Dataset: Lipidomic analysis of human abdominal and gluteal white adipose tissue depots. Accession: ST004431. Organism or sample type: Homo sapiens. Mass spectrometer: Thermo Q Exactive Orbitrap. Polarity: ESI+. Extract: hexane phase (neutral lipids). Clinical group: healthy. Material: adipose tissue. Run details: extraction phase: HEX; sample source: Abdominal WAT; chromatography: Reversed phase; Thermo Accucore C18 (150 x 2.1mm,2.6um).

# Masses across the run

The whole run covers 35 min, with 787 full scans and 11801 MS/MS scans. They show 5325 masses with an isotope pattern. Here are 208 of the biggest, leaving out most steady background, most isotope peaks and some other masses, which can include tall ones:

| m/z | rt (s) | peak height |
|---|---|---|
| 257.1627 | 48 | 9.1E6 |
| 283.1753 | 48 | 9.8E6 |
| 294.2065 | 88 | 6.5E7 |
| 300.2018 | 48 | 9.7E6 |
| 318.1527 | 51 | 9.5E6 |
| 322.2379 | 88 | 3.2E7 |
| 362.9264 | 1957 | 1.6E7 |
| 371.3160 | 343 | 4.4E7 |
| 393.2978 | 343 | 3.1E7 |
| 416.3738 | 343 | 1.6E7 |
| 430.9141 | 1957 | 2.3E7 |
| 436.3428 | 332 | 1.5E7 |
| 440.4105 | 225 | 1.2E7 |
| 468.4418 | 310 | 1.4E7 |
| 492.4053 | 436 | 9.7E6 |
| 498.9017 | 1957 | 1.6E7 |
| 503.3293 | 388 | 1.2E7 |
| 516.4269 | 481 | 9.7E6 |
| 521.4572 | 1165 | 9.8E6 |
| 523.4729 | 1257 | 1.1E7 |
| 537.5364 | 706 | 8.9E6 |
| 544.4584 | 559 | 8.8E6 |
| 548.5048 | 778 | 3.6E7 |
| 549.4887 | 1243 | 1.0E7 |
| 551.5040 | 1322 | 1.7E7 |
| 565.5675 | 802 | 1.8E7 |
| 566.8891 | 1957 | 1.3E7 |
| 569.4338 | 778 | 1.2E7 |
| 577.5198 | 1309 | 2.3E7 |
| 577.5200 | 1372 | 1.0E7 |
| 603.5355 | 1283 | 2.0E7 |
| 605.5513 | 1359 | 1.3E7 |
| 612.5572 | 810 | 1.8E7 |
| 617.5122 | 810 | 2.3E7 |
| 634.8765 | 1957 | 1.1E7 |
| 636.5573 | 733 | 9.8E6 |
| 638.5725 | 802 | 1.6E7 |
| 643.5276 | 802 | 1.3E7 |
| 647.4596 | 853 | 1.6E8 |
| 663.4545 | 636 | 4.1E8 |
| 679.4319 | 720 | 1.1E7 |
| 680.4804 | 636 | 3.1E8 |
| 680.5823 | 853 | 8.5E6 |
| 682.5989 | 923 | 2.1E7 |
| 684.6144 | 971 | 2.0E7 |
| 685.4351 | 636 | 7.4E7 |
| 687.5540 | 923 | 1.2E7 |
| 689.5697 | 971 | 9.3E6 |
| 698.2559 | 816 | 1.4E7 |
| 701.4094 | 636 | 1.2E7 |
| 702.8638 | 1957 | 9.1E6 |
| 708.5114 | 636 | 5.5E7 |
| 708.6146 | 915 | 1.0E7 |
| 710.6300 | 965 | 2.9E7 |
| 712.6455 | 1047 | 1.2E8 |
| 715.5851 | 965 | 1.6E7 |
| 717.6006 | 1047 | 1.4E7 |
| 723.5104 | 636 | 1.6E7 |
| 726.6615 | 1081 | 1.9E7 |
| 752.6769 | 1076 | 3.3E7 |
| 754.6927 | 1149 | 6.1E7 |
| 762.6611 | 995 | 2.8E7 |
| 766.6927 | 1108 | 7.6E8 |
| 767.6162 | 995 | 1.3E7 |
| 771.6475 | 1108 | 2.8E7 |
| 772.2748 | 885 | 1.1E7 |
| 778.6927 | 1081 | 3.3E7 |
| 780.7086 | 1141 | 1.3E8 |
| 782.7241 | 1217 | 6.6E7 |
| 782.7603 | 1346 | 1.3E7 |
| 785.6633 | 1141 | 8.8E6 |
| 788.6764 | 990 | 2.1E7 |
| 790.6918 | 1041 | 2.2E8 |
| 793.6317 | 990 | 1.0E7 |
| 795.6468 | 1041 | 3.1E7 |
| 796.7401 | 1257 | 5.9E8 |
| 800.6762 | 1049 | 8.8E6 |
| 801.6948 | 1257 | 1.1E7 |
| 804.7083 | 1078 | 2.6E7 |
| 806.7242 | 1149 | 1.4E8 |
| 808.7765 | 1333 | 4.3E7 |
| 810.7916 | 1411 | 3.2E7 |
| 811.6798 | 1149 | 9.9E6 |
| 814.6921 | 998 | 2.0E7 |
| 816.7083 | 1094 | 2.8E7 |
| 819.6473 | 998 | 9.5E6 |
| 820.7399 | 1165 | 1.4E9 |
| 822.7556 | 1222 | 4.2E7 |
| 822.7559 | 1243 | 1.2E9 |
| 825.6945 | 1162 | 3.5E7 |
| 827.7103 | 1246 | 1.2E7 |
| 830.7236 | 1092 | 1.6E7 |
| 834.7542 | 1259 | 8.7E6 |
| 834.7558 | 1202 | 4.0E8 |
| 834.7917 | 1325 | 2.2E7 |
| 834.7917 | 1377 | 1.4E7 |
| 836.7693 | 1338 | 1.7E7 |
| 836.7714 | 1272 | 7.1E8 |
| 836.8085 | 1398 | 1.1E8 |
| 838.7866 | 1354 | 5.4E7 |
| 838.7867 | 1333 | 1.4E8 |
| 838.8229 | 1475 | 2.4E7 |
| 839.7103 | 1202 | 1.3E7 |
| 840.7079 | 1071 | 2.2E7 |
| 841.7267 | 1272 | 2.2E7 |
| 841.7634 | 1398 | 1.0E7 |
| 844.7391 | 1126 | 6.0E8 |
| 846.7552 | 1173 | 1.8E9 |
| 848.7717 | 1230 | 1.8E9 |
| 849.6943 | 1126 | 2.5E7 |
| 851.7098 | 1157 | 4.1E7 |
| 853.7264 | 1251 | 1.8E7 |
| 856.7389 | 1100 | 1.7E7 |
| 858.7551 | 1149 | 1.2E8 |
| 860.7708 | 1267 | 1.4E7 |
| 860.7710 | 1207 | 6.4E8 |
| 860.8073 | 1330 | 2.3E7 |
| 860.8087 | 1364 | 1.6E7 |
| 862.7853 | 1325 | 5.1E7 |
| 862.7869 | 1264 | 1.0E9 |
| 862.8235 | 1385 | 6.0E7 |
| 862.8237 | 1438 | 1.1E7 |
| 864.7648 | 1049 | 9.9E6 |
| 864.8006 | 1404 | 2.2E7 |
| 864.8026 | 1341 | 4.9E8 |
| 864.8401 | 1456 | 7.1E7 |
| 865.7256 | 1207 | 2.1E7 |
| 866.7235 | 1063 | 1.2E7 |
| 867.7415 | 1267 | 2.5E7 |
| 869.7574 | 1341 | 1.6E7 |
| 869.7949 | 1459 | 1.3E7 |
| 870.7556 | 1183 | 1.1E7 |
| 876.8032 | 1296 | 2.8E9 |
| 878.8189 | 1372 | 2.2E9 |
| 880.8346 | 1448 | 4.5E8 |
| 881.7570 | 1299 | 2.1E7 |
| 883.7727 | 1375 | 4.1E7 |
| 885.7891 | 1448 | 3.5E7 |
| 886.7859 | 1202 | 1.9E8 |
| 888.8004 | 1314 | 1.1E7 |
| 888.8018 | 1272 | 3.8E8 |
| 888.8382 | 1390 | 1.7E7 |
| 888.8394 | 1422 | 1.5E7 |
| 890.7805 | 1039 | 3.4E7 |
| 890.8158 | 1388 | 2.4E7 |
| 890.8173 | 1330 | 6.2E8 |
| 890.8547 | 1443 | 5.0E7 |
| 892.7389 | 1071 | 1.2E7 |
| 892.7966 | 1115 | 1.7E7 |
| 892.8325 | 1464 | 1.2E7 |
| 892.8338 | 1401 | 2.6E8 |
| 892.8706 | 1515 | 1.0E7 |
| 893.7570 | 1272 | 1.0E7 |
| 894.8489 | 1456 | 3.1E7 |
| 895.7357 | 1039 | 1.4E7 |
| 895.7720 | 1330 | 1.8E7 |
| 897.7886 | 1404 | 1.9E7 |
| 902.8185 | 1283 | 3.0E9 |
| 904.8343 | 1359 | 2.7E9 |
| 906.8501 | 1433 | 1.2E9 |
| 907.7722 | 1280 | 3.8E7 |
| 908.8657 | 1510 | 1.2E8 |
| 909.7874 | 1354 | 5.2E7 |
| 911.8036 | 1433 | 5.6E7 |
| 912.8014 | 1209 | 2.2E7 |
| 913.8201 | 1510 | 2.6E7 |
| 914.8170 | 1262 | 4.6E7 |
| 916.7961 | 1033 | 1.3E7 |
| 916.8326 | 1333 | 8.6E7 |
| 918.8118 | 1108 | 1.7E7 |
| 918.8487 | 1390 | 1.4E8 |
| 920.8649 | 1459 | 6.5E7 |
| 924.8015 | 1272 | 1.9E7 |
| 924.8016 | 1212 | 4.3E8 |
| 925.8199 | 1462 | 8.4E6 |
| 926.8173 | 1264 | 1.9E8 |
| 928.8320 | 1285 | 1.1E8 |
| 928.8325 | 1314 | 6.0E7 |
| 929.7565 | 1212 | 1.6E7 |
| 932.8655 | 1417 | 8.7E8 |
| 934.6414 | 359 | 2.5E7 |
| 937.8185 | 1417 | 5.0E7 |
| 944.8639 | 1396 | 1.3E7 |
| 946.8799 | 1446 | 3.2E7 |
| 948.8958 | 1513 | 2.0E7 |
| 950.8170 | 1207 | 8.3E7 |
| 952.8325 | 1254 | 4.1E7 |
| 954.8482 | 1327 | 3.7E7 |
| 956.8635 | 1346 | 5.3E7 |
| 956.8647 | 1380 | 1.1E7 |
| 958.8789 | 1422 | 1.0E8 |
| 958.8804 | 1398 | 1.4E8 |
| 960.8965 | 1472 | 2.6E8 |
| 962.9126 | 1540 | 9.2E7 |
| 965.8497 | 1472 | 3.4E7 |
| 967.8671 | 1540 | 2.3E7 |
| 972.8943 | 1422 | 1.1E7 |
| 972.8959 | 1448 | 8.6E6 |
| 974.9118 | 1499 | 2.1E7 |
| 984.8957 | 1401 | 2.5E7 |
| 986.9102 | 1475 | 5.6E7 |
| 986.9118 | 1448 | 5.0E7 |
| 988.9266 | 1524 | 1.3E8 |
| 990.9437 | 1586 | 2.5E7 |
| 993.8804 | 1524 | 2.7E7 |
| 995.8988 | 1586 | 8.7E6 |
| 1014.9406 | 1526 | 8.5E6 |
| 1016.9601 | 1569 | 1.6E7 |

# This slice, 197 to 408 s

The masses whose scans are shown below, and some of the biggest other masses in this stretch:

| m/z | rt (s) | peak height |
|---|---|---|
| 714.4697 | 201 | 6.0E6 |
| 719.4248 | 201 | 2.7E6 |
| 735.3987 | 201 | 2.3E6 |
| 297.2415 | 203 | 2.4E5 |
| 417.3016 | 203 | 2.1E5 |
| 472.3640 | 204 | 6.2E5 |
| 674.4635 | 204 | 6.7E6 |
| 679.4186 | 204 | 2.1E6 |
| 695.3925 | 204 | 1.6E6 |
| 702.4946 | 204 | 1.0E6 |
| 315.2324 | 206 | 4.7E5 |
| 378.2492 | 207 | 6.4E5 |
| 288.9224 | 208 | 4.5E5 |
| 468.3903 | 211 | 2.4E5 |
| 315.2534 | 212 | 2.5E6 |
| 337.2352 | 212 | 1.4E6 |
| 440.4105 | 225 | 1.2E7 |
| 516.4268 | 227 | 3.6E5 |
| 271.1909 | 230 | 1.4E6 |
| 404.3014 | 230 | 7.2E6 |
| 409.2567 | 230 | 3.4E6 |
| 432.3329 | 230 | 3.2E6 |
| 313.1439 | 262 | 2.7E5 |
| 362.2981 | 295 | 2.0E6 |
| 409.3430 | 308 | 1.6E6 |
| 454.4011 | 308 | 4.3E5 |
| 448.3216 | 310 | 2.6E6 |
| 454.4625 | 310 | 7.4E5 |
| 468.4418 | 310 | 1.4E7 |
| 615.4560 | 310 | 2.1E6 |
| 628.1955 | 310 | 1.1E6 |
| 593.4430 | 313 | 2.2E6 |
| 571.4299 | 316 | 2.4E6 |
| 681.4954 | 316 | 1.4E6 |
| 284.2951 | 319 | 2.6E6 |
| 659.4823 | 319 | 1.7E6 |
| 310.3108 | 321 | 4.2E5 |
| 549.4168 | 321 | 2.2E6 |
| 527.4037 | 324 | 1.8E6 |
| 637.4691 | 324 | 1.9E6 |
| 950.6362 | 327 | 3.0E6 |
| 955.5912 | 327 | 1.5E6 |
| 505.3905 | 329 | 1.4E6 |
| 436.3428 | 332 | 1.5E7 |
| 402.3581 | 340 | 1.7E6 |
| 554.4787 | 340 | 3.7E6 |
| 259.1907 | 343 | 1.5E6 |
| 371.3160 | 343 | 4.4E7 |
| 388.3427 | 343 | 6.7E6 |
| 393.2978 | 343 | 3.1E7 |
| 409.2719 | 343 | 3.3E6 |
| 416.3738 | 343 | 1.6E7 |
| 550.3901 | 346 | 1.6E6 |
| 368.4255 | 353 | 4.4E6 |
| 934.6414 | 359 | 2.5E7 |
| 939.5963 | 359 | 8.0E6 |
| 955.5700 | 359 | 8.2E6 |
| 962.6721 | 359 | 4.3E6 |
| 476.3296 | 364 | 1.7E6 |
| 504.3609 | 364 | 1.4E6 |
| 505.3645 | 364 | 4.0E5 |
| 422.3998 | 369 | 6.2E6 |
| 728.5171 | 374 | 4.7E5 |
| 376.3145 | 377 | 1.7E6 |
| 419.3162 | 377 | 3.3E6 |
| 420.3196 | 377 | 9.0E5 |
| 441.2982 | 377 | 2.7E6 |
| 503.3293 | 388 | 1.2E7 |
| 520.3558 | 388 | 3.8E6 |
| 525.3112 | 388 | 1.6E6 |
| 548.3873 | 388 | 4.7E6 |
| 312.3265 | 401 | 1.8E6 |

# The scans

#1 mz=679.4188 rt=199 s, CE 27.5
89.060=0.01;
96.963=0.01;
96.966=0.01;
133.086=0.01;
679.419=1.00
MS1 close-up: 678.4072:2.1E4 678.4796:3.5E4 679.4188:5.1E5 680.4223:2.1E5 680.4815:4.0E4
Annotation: Ion formula C39H60NaO8+; adduct and structure open. Another ion of the same compound would help confirm this.

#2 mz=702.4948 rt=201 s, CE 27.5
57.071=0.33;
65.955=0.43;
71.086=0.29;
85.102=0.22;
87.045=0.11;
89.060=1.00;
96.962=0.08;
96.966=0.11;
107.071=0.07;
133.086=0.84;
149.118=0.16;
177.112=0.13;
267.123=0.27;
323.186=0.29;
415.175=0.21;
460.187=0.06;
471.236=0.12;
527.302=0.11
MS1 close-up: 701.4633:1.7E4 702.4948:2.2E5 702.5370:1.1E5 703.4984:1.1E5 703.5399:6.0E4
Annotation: Low-mass fragments fit 149.118 C7H17O3+, 133.086 C6H13O3+, 107.071 C4H11O3+, 89.060 C4H9O2+, 87.045 C4H7O2+, 85.102 C6H13+, 71.086 C5H11+. Possible markers: 133.086 (polyethylene glycol unit), 89.060 (polyethylene glycol unit).

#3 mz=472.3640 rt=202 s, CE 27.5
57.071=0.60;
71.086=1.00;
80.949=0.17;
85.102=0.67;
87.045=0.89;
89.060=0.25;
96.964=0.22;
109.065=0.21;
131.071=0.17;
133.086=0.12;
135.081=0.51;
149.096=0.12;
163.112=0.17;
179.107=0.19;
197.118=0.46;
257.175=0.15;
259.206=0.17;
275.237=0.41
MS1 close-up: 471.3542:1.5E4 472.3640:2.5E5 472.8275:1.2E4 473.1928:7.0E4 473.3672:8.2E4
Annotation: Tentative composition C26H50NO6+. The call may need more than this one scan. Confidence 0.69.
Peaks: m/z 259.206 C18H27O+; m/z 257.175 C14H25O4+; m/z 197.118 C11H17O3+; m/z 179.107 C11H15O2+; m/z 163.112 C11H15O+; m/z 149.096 C10H13O+; m/z 135.081 C9H11O+; m/z 131.071 C6H11O3+; m/z 109.065 C7H9O+; m/z 87.045 C4H7O2+; m/z 85.102 C6H13+; m/z 71.086 C5H11+; m/z 57.071 C4H9+

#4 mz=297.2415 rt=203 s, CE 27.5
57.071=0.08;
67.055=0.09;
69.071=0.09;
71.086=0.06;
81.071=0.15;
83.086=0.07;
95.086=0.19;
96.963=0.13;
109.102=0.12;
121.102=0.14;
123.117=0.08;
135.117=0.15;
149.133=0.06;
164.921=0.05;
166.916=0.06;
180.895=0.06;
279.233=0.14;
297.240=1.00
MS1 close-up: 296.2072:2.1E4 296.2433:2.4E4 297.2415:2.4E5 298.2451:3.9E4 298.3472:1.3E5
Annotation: Candidate ion formulas, none certain: C16H34NaO3+, score 0.08. Losses from the precursor: H2O to 279.233. Low-mass fragments fit 149.133 C11H17+, 109.102 C8H13+, 95.086 C7H11+, 83.086 C6H11+, 81.071 C6H9+, 71.086 C5H11+, 69.071 C5H9+, 67.055 C5H7+, 57.071 C4H9+.

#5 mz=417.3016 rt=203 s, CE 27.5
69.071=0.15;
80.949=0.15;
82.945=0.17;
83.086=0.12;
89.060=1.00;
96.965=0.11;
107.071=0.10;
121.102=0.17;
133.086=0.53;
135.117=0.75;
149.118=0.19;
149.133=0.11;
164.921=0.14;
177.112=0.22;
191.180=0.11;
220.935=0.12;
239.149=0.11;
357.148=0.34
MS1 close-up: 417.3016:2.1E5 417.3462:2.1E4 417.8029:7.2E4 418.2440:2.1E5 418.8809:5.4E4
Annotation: Low-mass fragments fit 149.133 C11H17+, 149.118 C7H17O3+, 133.086 C6H13O3+, 107.071 C4H11O3+, 89.060 C4H9O2+, 83.086 C6H11+, 69.071 C5H9+. Possible markers: 133.086 (polyethylene glycol unit), 89.060 (polyethylene glycol unit).

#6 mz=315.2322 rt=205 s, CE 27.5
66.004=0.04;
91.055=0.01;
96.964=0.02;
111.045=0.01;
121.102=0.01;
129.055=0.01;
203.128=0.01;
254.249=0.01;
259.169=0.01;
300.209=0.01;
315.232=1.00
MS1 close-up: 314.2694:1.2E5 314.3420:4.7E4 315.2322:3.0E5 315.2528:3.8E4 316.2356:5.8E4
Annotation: Ion formula C21H31O2+; adduct and structure open. A better scan would help confirm this.

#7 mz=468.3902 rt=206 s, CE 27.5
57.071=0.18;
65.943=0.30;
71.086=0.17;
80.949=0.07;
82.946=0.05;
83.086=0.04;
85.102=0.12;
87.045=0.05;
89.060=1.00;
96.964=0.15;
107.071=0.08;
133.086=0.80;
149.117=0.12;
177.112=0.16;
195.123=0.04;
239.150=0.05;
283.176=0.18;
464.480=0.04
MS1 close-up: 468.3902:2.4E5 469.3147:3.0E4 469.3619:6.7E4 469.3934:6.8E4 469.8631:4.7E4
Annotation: Likely formula C24H50O7 ([M+NH4]+, ion C24H54NO7+). Confidence 0.79. Likely class: Organooxygen compounds.
Peaks: m/z 283.176 C12H27O7+; m/z 239.150 C10H23O6+; m/z 195.123 C8H19O5+; m/z 149.117 C7H17O3+; m/z 107.071 C4H11O3+; m/z 87.045 C4H7O2+; m/z 85.102 C6H13+; m/z 83.086 C6H11+; m/z 71.086 C5H11+; m/z 57.071 C4H9+
Ranked candidates for C24H50O7 [M+NH4]+: Hexaethylene glycol monododecyl ether, CCCCCCCCCCCCOCCOCCOCCOCCOCCOCCO 38%; CCCCCCCCCCC(C)OCCOCCOCCOCCOCCOCCO (in silico) 5%; something else 57%

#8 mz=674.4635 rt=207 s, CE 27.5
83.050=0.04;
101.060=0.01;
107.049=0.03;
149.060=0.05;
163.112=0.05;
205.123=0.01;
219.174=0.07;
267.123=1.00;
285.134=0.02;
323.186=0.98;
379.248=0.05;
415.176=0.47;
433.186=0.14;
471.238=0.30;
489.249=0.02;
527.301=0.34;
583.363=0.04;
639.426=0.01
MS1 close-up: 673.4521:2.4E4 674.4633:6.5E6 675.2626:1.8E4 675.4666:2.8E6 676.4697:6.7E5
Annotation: Elutes with scan 1, and together they fit one molecule, C39H60O8, as [M+Na]+ there and [M+NH4]+ here. [M+NH4]+ of C39H60O8, probably CC(C)(C)c1cc(CCC(=O)OCC(CO)(CO)COC(=O)CCc2cc(C(C)(C)C)c(O)c(C(C)(C)C)c2)cc(C(C)(C)C)c1O. Confidence 0.77. Likely class: Benzene and substituted derivatives.
Peaks: m/z 433.186 C23H29O8+; m/z 323.186 C18H27O5+; m/z 267.123 C14H19O5+; m/z 219.174 C15H23O+ (piece *Cc1cc(C(C)(C)C)c(O)c(C(C)(C)C)c1); m/z 163.112 C11H15O+; m/z 149.060 C9H9O2+
Ranked candidates for C39H60O8 [M+NH4]+: CC(C)(C)c1cc(CCC(=O)OCC(CO)(CO)COC(=O)CCc2cc(C(C)(C)C)c(O)c(C(C)(C)C)c2)cc(C(C)(C)C)c1O 77%; something else 23%

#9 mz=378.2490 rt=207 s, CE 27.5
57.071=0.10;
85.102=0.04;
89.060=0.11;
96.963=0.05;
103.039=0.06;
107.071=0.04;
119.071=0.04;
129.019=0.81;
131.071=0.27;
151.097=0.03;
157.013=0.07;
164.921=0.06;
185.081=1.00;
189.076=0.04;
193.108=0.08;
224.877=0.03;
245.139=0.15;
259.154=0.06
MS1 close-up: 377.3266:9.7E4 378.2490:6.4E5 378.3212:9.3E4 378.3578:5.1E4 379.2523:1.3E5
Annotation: [M+NH4]+ of C18H32O7, probably Tributyl citrate, CCCCOC(=O)CC(O)(CC(=O)OCCCC)C(=O)OCCCC. Confidence 0.71. Likely class: Carboxylic acids and derivatives.
Peaks: m/z 245.139 C12H21O5+ (piece *C(O)(CC(=O)OCCCC)C(=O)OCCCC); m/z 193.108 C8H17O5+; m/z 185.081 C9H13O4+; m/z 157.013 C6H5O5+; m/z 131.071 C6H11O3+; m/z 129.019 C5H5O4+; m/z 103.039 C4H7O3+; m/z 89.060 C4H9O2+; m/z 57.071 C4H9+ (piece *CCCC)
Ranked candidates for C18H32O7 [M+NH4]+: Tributyl citrate, CCCCOC(=O)CC(O)(CC(=O)OCCCC)C(=O)OCCCC 71%; tris(2-methylpropyl) 2-hydroxypropane-1,2,3-tricarboxylate, CC(C)COC(=O)CC(O)(CC(=O)OCC(C)C)C(=O)OCC(C)C 5%; dibutyl 2-(1-butylperoxyethenyl)-2-hydroxybutanedioate, C=C(OOCCCC)C(O)(CC(=O)OCCCC)C(=O)OCCCC 3%; something else 21%

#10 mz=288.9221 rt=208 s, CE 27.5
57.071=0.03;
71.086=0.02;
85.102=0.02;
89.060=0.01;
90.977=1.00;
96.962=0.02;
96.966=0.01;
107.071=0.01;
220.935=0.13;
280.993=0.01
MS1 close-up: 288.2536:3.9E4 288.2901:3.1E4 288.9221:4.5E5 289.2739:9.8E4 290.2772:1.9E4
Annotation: Likely inorganic or metal-containing ion. Confidence 0.80.

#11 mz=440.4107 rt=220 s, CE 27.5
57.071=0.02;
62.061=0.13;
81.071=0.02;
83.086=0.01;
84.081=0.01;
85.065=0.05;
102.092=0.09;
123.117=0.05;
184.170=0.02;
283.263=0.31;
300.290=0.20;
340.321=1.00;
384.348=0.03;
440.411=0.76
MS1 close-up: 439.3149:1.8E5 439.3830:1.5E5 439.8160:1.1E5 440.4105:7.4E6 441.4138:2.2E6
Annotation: Likely formula C27H53NO3 ([M+H]+, ion C27H54NO3+). Confidence 0.98. Likely class: Fatty Acyls.
Peaks: m/z 440.411 precursor; m/z 340.321 C21H42NO2+; m/z 300.290 C18H38NO2+; m/z 283.263 C18H35O2+; m/z 102.092 C5H12NO+; m/z 85.065 C5H9O+; m/z 62.061 C2H8NO+
Ranked candidates for C27H53NO3 [M+H]+: CCCCCCCCCCCCCCCC(=O)OCCN1C(C)(C)CC(O)CC1(C)C (in silico) 20%; something else 80%

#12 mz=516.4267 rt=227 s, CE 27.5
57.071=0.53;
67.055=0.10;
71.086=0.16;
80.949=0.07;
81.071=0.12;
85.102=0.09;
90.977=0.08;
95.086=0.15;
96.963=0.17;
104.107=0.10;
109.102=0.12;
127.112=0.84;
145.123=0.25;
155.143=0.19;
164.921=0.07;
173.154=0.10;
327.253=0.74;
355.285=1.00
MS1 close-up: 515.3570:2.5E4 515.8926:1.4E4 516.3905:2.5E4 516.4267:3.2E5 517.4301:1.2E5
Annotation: Ion formula C29H58NO6+; adduct and structure open. Confidence 1.00.
Peaks: m/z 355.285 C21H39O4+; m/z 327.253 C19H35O4+; m/z 173.154 C10H21O2+; m/z 155.143 C10H19O+; m/z 145.123 C8H17O2+; m/z 127.112 C8H15O+; m/z 109.102 C8H13+; m/z 95.086 C7H11+; m/z 85.102 C6H13+; m/z 81.071 C6H9+; m/z 71.086 C5H11+; m/z 67.055 C5H7+; m/z 57.071 C4H9+

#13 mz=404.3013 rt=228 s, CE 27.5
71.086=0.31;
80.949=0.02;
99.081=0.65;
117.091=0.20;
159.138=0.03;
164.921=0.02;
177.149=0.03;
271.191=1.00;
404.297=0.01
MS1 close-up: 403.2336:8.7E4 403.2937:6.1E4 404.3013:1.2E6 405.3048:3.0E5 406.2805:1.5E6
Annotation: Ion formula C21H42NO6+; adduct and structure open. Confidence 1.00.
Peaks: m/z 271.191 C15H27O4+; m/z 117.091 C6H13O2+; m/z 99.081 C6H11O+; m/z 71.086 C5H11+

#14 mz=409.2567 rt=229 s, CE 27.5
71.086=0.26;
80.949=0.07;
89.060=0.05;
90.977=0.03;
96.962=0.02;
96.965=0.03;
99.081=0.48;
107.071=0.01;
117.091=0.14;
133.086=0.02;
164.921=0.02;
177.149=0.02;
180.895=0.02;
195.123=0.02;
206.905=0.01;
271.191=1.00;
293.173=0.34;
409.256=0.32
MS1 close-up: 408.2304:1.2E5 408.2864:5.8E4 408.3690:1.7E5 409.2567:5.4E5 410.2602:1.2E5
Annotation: [M+Na]+ of C21H38O6, probably Tricaproin (C6:0), CCCCCC(=O)OCC(COC(=O)CCCCC)OC(=O)CCCCC. Confidence 0.71. Likely class: Glycerolipids.
Peaks: m/z 409.256 precursor; m/z 293.173 C15H26NaO4+; m/z 271.191 C15H27O4+; m/z 117.091 C6H13O2+ (piece *OC(=O)CCCCC); m/z 99.081 C6H11O+ (piece *C(=O)CCCCC); m/z 71.086 C5H11+ (piece *CCCCC)
Ranked candidates for C21H38O6 [M+Na]+: Tricaproin (C6:0), CCCCCC(=O)OCC(COC(=O)CCCCC)OC(=O)CCCCC 71%; 2,3-bis(2-methylpentanoyloxy)propyl 2-methylpentanoate, CCCC(C)C(=O)OCC(COC(=O)C(C)CCC)OC(=O)C(C)CCC 4%; 2,3-bis(2-ethylbutanoyloxy)propyl 2-ethylbutanoate, CCC(CC)C(=O)OCC(COC(=O)C(CC)CC)OC(=O)C(CC)CC 4%; something else 21%

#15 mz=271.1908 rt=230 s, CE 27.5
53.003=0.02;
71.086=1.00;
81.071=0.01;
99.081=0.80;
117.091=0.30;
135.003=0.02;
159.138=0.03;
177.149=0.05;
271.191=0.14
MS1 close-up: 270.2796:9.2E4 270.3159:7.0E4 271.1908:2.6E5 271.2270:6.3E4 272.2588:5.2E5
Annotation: Comes out with scan 14, which has this ion among its fragments, so it may be a piece formed before the scan. From this scan alone: Ion formula C15H27O4+; adduct and structure open. Confidence 0.97.
Peaks: m/z 271.191 precursor; m/z 177.149 C9H21O3+ loss of C6H6O; m/z 117.091 C6H13O2+; m/z 99.081 C6H11O+; m/z 71.086 C5H11+

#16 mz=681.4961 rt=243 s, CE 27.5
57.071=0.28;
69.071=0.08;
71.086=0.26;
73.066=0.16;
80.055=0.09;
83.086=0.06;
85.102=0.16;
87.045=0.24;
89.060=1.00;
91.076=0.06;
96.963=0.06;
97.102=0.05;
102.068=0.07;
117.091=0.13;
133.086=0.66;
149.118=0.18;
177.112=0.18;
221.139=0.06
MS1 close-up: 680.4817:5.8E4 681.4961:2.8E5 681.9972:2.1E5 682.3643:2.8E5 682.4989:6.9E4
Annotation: Candidate ion formulas, none certain: C39H69O9+, score 0.33. Low-mass fragments fit 149.118 C7H17O3+, 133.086 C6H13O3+, 117.091 C6H13O2+, 97.102 C7H13+, 91.076 C4H11O2+, 89.060 C4H9O2+, 87.045 C4H7O2+, 85.102 C6H13+, 83.086 C6H11+, 73.066 C4H9O+, 71.086 C5H11+, 69.071 C5H9+, 57.071 C4H9+. Possible markers: 133.086 (polyethylene glycol unit), 89.060 (polyethylene glycol unit).

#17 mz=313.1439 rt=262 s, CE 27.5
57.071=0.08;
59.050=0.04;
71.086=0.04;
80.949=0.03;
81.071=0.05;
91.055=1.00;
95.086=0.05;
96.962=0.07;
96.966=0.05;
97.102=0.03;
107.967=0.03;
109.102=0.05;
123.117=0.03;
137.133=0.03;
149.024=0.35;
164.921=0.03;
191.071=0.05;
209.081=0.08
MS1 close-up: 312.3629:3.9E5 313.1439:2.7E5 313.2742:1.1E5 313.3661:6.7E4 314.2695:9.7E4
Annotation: [M+H]+ of C19H20O4; probably Benzyl butyl phthalate, CCCCOC(=O)c1ccccc1C(=O)OCc1ccccc1 or a near isomer. Confidence 0.89. Likely class: Benzene and substituted derivatives. The spectrum may be mixed.
Peaks: m/z 191.071 C11H11O3+; m/z 149.024 C8H5O3+; m/z 109.102 C8H13+; m/z 95.086 C7H11+; m/z 91.055 C7H7+; m/z 81.071 C6H9+; m/z 71.086 C5H11+; m/z 57.071 C4H9+

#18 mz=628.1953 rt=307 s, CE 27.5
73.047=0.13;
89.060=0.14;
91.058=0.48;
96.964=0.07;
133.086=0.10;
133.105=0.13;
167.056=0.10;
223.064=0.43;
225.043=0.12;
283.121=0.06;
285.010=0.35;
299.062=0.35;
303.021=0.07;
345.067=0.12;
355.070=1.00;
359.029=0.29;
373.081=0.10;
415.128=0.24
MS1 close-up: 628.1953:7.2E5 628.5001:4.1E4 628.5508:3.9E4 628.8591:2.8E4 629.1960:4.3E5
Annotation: Likely siloxane background ion. Confidence 0.95.

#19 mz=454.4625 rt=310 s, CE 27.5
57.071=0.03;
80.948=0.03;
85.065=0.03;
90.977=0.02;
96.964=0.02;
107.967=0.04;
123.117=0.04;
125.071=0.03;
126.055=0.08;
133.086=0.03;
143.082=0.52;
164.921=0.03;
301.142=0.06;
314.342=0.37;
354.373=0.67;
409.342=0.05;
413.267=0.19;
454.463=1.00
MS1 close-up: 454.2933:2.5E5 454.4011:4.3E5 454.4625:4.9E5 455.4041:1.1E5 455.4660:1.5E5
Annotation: Tentative composition C29H60NO2+. The spectrum may be mixed.

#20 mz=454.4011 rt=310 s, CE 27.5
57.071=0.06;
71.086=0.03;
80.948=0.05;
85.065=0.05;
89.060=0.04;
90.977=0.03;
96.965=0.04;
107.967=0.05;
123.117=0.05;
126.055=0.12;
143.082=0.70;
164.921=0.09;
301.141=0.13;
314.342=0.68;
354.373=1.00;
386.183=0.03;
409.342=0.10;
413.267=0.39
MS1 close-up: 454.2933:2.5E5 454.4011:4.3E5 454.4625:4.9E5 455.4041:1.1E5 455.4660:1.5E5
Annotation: Low-mass fragments fit 143.082 C6H11N2O2+, 126.055 C6H8NO2+. The spectrum may be mixed.

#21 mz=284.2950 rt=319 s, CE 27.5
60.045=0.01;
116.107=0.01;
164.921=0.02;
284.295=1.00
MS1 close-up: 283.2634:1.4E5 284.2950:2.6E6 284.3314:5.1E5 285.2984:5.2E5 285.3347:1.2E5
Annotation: Ion formula C18H38NO+; adduct and structure open.

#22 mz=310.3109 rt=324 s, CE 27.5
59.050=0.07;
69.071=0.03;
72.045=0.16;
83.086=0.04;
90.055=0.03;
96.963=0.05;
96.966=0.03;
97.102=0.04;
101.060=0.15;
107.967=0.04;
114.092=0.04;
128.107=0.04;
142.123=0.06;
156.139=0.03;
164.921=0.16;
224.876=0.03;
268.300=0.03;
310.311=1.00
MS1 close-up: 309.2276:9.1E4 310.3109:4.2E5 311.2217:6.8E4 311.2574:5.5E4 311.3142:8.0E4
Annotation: Tentative composition C20H40NO+. A better scan would help confirm this. Confidence 0.76.
Peaks: m/z 310.311 precursor; m/z 268.300 C18H38N+ loss of C2H2O; m/z 156.139 C9H18NO+; m/z 142.123 C8H16NO+; m/z 128.107 C7H14NO+; m/z 114.092 C6H12NO+; m/z 97.102 C7H13+; m/z 83.086 C6H11+; m/z 72.045 C3H6NO+; m/z 69.071 C5H9+; m/z 59.050 C3H7O+

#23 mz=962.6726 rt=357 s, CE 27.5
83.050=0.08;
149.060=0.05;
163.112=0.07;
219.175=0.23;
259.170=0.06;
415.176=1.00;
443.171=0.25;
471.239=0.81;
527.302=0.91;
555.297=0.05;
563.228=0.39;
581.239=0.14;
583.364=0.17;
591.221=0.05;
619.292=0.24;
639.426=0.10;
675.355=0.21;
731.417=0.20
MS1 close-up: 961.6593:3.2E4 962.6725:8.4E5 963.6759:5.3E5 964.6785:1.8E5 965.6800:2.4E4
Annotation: Low-mass fragments fit 163.112 C11H15O+, 83.050 C5H7O+.

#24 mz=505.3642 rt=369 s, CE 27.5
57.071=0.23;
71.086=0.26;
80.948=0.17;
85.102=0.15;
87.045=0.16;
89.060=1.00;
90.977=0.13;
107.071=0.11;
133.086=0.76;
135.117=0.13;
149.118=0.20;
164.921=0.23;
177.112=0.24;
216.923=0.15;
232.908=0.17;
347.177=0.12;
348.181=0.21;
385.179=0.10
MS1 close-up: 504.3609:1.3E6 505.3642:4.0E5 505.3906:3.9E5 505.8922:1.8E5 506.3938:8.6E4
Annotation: Low-mass fragments fit 149.118 C7H17O3+, 133.086 C6H13O3+, 107.071 C4H11O3+, 89.060 C4H9O2+, 87.045 C4H7O2+, 85.102 C6H13+, 71.086 C5H11+. Possible markers: 133.086 (polyethylene glycol unit), 89.060 (polyethylene glycol unit). The spectrum may be mixed.

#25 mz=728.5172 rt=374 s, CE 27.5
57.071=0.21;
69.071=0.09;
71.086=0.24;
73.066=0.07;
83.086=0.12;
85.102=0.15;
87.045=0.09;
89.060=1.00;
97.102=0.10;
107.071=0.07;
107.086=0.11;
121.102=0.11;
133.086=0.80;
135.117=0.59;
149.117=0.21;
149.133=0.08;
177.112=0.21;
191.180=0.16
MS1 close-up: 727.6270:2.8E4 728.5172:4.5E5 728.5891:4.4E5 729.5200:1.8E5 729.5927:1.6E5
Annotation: Tentative composition C36H74NO13+. The call may need more than this one scan. Confidence 0.81.
Peaks: m/z 191.180 C14H23+; m/z 177.112 C8H17O4+; m/z 149.133 C11H17+; m/z 149.117 C7H17O3+; m/z 133.086 C6H13O3+; m/z 107.086 C8H11+; m/z 107.071 C4H11O3+; m/z 97.102 C7H13+; m/z 89.060 C4H9O2+; m/z 87.045 C4H7O2+; m/z 85.102 C6H13+; m/z 83.086 C6H11+; m/z 73.066 C4H9O+; m/z 71.086 C5H11+; m/z 69.071 C5H9+; m/z 57.071 C4H9+
Ranked candidates for C36H70O13 [M+NH4]+: CCCCCCCCCC(=O)OCCOCCOCCOCCOCCOCCOCCOCCOCCOCCOC(=O)CCCCC 12%; CCCCC(CC)C(=O)OCCOCCOCCOCCOCCOCCOCCOCCOCCOCCOC(=O)C(CC)CCCC 8%; CCCCCCCC(=O)OCCOCCOCCOCCOCCOCCOCCOCCOCCOCCOC(=O)C(CC)CCCC 4%; something else 76%

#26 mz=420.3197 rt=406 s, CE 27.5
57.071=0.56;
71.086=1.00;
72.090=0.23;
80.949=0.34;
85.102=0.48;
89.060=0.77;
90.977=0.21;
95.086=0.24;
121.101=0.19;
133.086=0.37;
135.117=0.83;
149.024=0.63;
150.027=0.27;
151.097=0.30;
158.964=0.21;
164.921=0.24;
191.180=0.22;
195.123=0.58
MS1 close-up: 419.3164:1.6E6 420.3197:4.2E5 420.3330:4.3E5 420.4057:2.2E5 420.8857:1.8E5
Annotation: Tentatively Diisononyl phthalate, CC(C)CCCCCCOC(=O)c1ccccc1C(=O)OCCCCCCC(C)C or a related isomer (C26H42O4, [M+H]+). Confidence 0.52. Likely class: Benzene and substituted derivatives. What was isolated is the M+1 isotope of that ion. The spectrum may be mixed.

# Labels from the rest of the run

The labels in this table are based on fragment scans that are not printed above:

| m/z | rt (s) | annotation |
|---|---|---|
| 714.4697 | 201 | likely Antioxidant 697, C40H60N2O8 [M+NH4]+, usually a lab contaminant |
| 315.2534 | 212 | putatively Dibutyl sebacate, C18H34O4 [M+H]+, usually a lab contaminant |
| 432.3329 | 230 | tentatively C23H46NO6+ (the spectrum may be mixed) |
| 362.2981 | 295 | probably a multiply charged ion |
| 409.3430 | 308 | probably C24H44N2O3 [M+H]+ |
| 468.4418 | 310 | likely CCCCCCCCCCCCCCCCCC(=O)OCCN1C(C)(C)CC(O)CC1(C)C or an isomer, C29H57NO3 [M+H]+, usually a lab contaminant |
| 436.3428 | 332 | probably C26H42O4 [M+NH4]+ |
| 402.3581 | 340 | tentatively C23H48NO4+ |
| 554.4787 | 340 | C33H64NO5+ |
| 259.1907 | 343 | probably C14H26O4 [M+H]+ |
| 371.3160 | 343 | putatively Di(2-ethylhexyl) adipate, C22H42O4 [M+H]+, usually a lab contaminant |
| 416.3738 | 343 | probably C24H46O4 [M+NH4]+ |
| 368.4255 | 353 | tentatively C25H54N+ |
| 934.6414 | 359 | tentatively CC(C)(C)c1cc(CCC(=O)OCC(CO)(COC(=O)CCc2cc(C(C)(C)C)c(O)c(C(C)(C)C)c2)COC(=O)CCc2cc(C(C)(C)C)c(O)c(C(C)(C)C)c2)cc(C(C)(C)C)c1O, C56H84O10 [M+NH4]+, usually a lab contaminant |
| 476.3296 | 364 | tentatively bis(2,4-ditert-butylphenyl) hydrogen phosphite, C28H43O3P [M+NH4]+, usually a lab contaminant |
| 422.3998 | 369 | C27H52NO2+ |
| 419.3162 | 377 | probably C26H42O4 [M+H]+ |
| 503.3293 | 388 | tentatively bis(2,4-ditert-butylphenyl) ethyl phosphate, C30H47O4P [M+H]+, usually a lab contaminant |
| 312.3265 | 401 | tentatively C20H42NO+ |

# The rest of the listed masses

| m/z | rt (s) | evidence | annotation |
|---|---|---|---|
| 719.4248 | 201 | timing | probably [M+Na]+ of the molecule that gives 714.4697 (likely Antioxidant 697), usually a lab contaminant |
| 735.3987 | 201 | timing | probably [M+K]+ of the molecule that gives 714.4697 (likely Antioxidant 697), usually a lab contaminant |
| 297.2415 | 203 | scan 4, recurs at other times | unlabelled (perhaps background, or a peak's tail) |
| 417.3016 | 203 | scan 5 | unlabelled |
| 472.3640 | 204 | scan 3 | tentatively C26H50NO6+ |
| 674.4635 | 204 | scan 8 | likely CC(C)(C)c1cc(CCC(=O)OCC(CO)(CO)COC(=O)CCc2cc(C(C)(C)C)c(O)c(C(C)(C)C)c2)cc(C(C)(C)C)c1O, C39H60O8 [M+NH4]+, usually a lab contaminant |
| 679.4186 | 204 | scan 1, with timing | probably [M+Na]+ of the molecule that gives 674.4635 (C39H60O8), usually a lab contaminant |
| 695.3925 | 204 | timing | probably [M+K]+ of the molecule that gives 674.4635 (C39H60O8), usually a lab contaminant |
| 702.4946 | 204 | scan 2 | unlabelled |
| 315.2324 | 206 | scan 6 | probably C21H31O2+ |
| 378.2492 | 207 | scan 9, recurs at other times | likely Tributyl citrate, C18H32O7 [M+NH4]+, usually a lab contaminant (perhaps background, or a peak's tail) |
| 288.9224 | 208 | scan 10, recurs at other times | probably an inorganic or metal-containing ion (perhaps background, or a peak's tail) |
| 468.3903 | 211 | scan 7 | probably C24H50O7 [M+NH4]+ |
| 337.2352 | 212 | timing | probably [M+Na]+ of the molecule that gives 315.2534 (putatively Dibutyl sebacate), usually a lab contaminant |
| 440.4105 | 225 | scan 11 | probably C27H53NO3 [M+H]+ |
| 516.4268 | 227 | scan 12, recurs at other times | C29H58NO6+ (perhaps background, or a peak's tail) |
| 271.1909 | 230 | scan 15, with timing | C15H27O4+, probably an in-source fragment of the molecule that gives 409.2567 (likely Tricaproin (C6:0)), often an added standard |
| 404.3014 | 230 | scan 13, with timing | probably [M+NH4]+ of the molecule that gives 409.2567 (likely Tricaproin (C6:0)), often an added standard |
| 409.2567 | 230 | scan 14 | likely Tricaproin (C6:0), C21H38O6 [M+Na]+, often an added standard |
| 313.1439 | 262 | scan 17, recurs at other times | likely Benzyl butyl phthalate or an isomer, C19H20O4 [M+H]+ (the spectrum may be mixed), usually a lab contaminant (perhaps background, or a peak's tail) |
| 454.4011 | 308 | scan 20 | unlabelled |
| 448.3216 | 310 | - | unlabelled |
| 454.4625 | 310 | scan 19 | tentatively C29H60NO2+ (the spectrum may be mixed) |
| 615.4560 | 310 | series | probably a PEG-type polymer or detergent, in a series with steps of C2H4O |
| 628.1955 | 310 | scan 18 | probably a siloxane background ion |
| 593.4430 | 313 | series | probably a PEG-type polymer or detergent, in a series with steps of C2H4O |
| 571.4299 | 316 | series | probably a PEG-type polymer or detergent, in a series with steps of C2H4O |
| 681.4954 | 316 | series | probably a PEG-type polymer or detergent, in a series with steps of C2H4O |
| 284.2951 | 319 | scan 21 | probably C18H38NO+ |
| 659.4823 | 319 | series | probably a PEG-type polymer or detergent, in a series with steps of C2H4O |
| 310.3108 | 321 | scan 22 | tentatively C20H40NO+ |
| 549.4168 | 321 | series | probably a PEG-type polymer or detergent, in a series with steps of C2H4O |
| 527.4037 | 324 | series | probably a PEG-type polymer or detergent, in a series with steps of C2H4O |
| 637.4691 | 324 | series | probably a PEG-type polymer or detergent, in a series with steps of C2H4O |
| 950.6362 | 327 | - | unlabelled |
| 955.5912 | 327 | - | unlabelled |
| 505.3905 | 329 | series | probably a PEG-type polymer or detergent, in a series with steps of C2H4O |
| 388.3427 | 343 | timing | probably [M+NH4]+ of the molecule that gives 371.3160 (putatively Di(2-ethylhexyl) adipate), usually a lab contaminant |
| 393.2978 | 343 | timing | probably [M+Na]+ of the molecule that gives 371.3160 (putatively Di(2-ethylhexyl) adipate), usually a lab contaminant |
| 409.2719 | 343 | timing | probably [M+K]+ of the molecule that gives 371.3160 (putatively Di(2-ethylhexyl) adipate), usually a lab contaminant |
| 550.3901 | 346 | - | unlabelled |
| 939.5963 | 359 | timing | probably [M+Na]+ of the molecule that gives 934.6414 (C56H84O10), usually a lab contaminant |
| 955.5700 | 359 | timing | probably [M+K]+ of the molecule that gives 934.6414 (C56H84O10), usually a lab contaminant |
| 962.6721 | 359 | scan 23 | unlabelled |
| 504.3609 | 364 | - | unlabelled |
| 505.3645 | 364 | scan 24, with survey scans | probably an isotope peak of 504.3609 |
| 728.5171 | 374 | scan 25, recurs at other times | tentatively C36H74NO13+ (perhaps background, or a peak's tail) |
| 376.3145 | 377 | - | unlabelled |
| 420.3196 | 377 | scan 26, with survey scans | probably an isotope peak of 419.3162 |
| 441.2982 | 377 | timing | probably [M+Na]+ of the molecule that gives 419.3162 (C26H42O4) |
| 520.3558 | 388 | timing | probably [M+NH4]+ of the molecule that gives 503.3293 (tentatively bis(2,4-ditert-butylphenyl) ethyl phosphate), usually a lab contaminant |
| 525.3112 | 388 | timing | probably [M+Na]+ of the molecule that gives 503.3293 (tentatively bis(2,4-ditert-butylphenyl) ethyl phosphate), usually a lab contaminant |
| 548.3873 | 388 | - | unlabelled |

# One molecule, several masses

- At 201 s, 3 masses probably come from one molecule, likely Antioxidant 697 (C40H60N2O8), usually a lab contaminant: 714.4697 [M+NH4]+, 719.4248 [M+Na]+ and 735.3987 [M+K]+.
- At 204 s, 3 masses probably come from one molecule, likely CC(C)(C)c1cc(CCC(=O)OCC(CO)(CO)COC(=O)CCc2cc(C(C)(C)C)c(O)c(C(C)(C)C)c2)cc(C(C)(C)C)c1O (C39H60O8), usually a lab contaminant: 674.4635 [M+NH4]+, 679.4186 [M+Na]+ and 695.3925 [M+K]+.
- At 212 s, 2 masses probably come from one molecule, putatively Dibutyl sebacate (C18H34O4), usually a lab contaminant: 315.2534 [M+H]+ and 337.2352 [M+Na]+.
- At 230 s, 3 masses probably come from one molecule, likely Tricaproin (C6:0) (C21H38O6), often an added standard: 409.2567 [M+Na]+, 404.3014 [M+NH4]+ and 271.1909 fragment.
- At 343 s, 4 masses probably come from one molecule, putatively Di(2-ethylhexyl) adipate (C22H42O4), usually a lab contaminant: 371.3160 [M+H]+, 393.2978 [M+Na]+, 388.3427 [M+NH4]+ and 409.2719 [M+K]+.
- At 359 s, 3 masses probably come from one molecule, tentatively CC(C)(C)c1cc(CCC(=O)OCC(CO)(COC(=O)CCc2cc(C(C)(C)C)c(O)c(C(C)(C)C)c2)COC(=O)CCc2cc(C(C)(C)C)c(O)c(C(C)(C)C)c2)cc(C(C)(C)C)c1O (C56H84O10), usually a lab contaminant: 934.6414 [M+NH4]+, 939.5963 [M+Na]+ and 955.5700 [M+K]+.
- At 377 s, 2 masses probably come from one molecule, C26H42O4: 419.3162 [M+H]+ and 441.2982 [M+Na]+.
- At 388 s, 3 masses probably come from one molecule, tentatively bis(2,4-ditert-butylphenyl) ethyl phosphate (C30H47O4P), usually a lab contaminant: 503.3293 [M+H]+, 525.3112 [M+Na]+ and 520.3558 [M+NH4]+.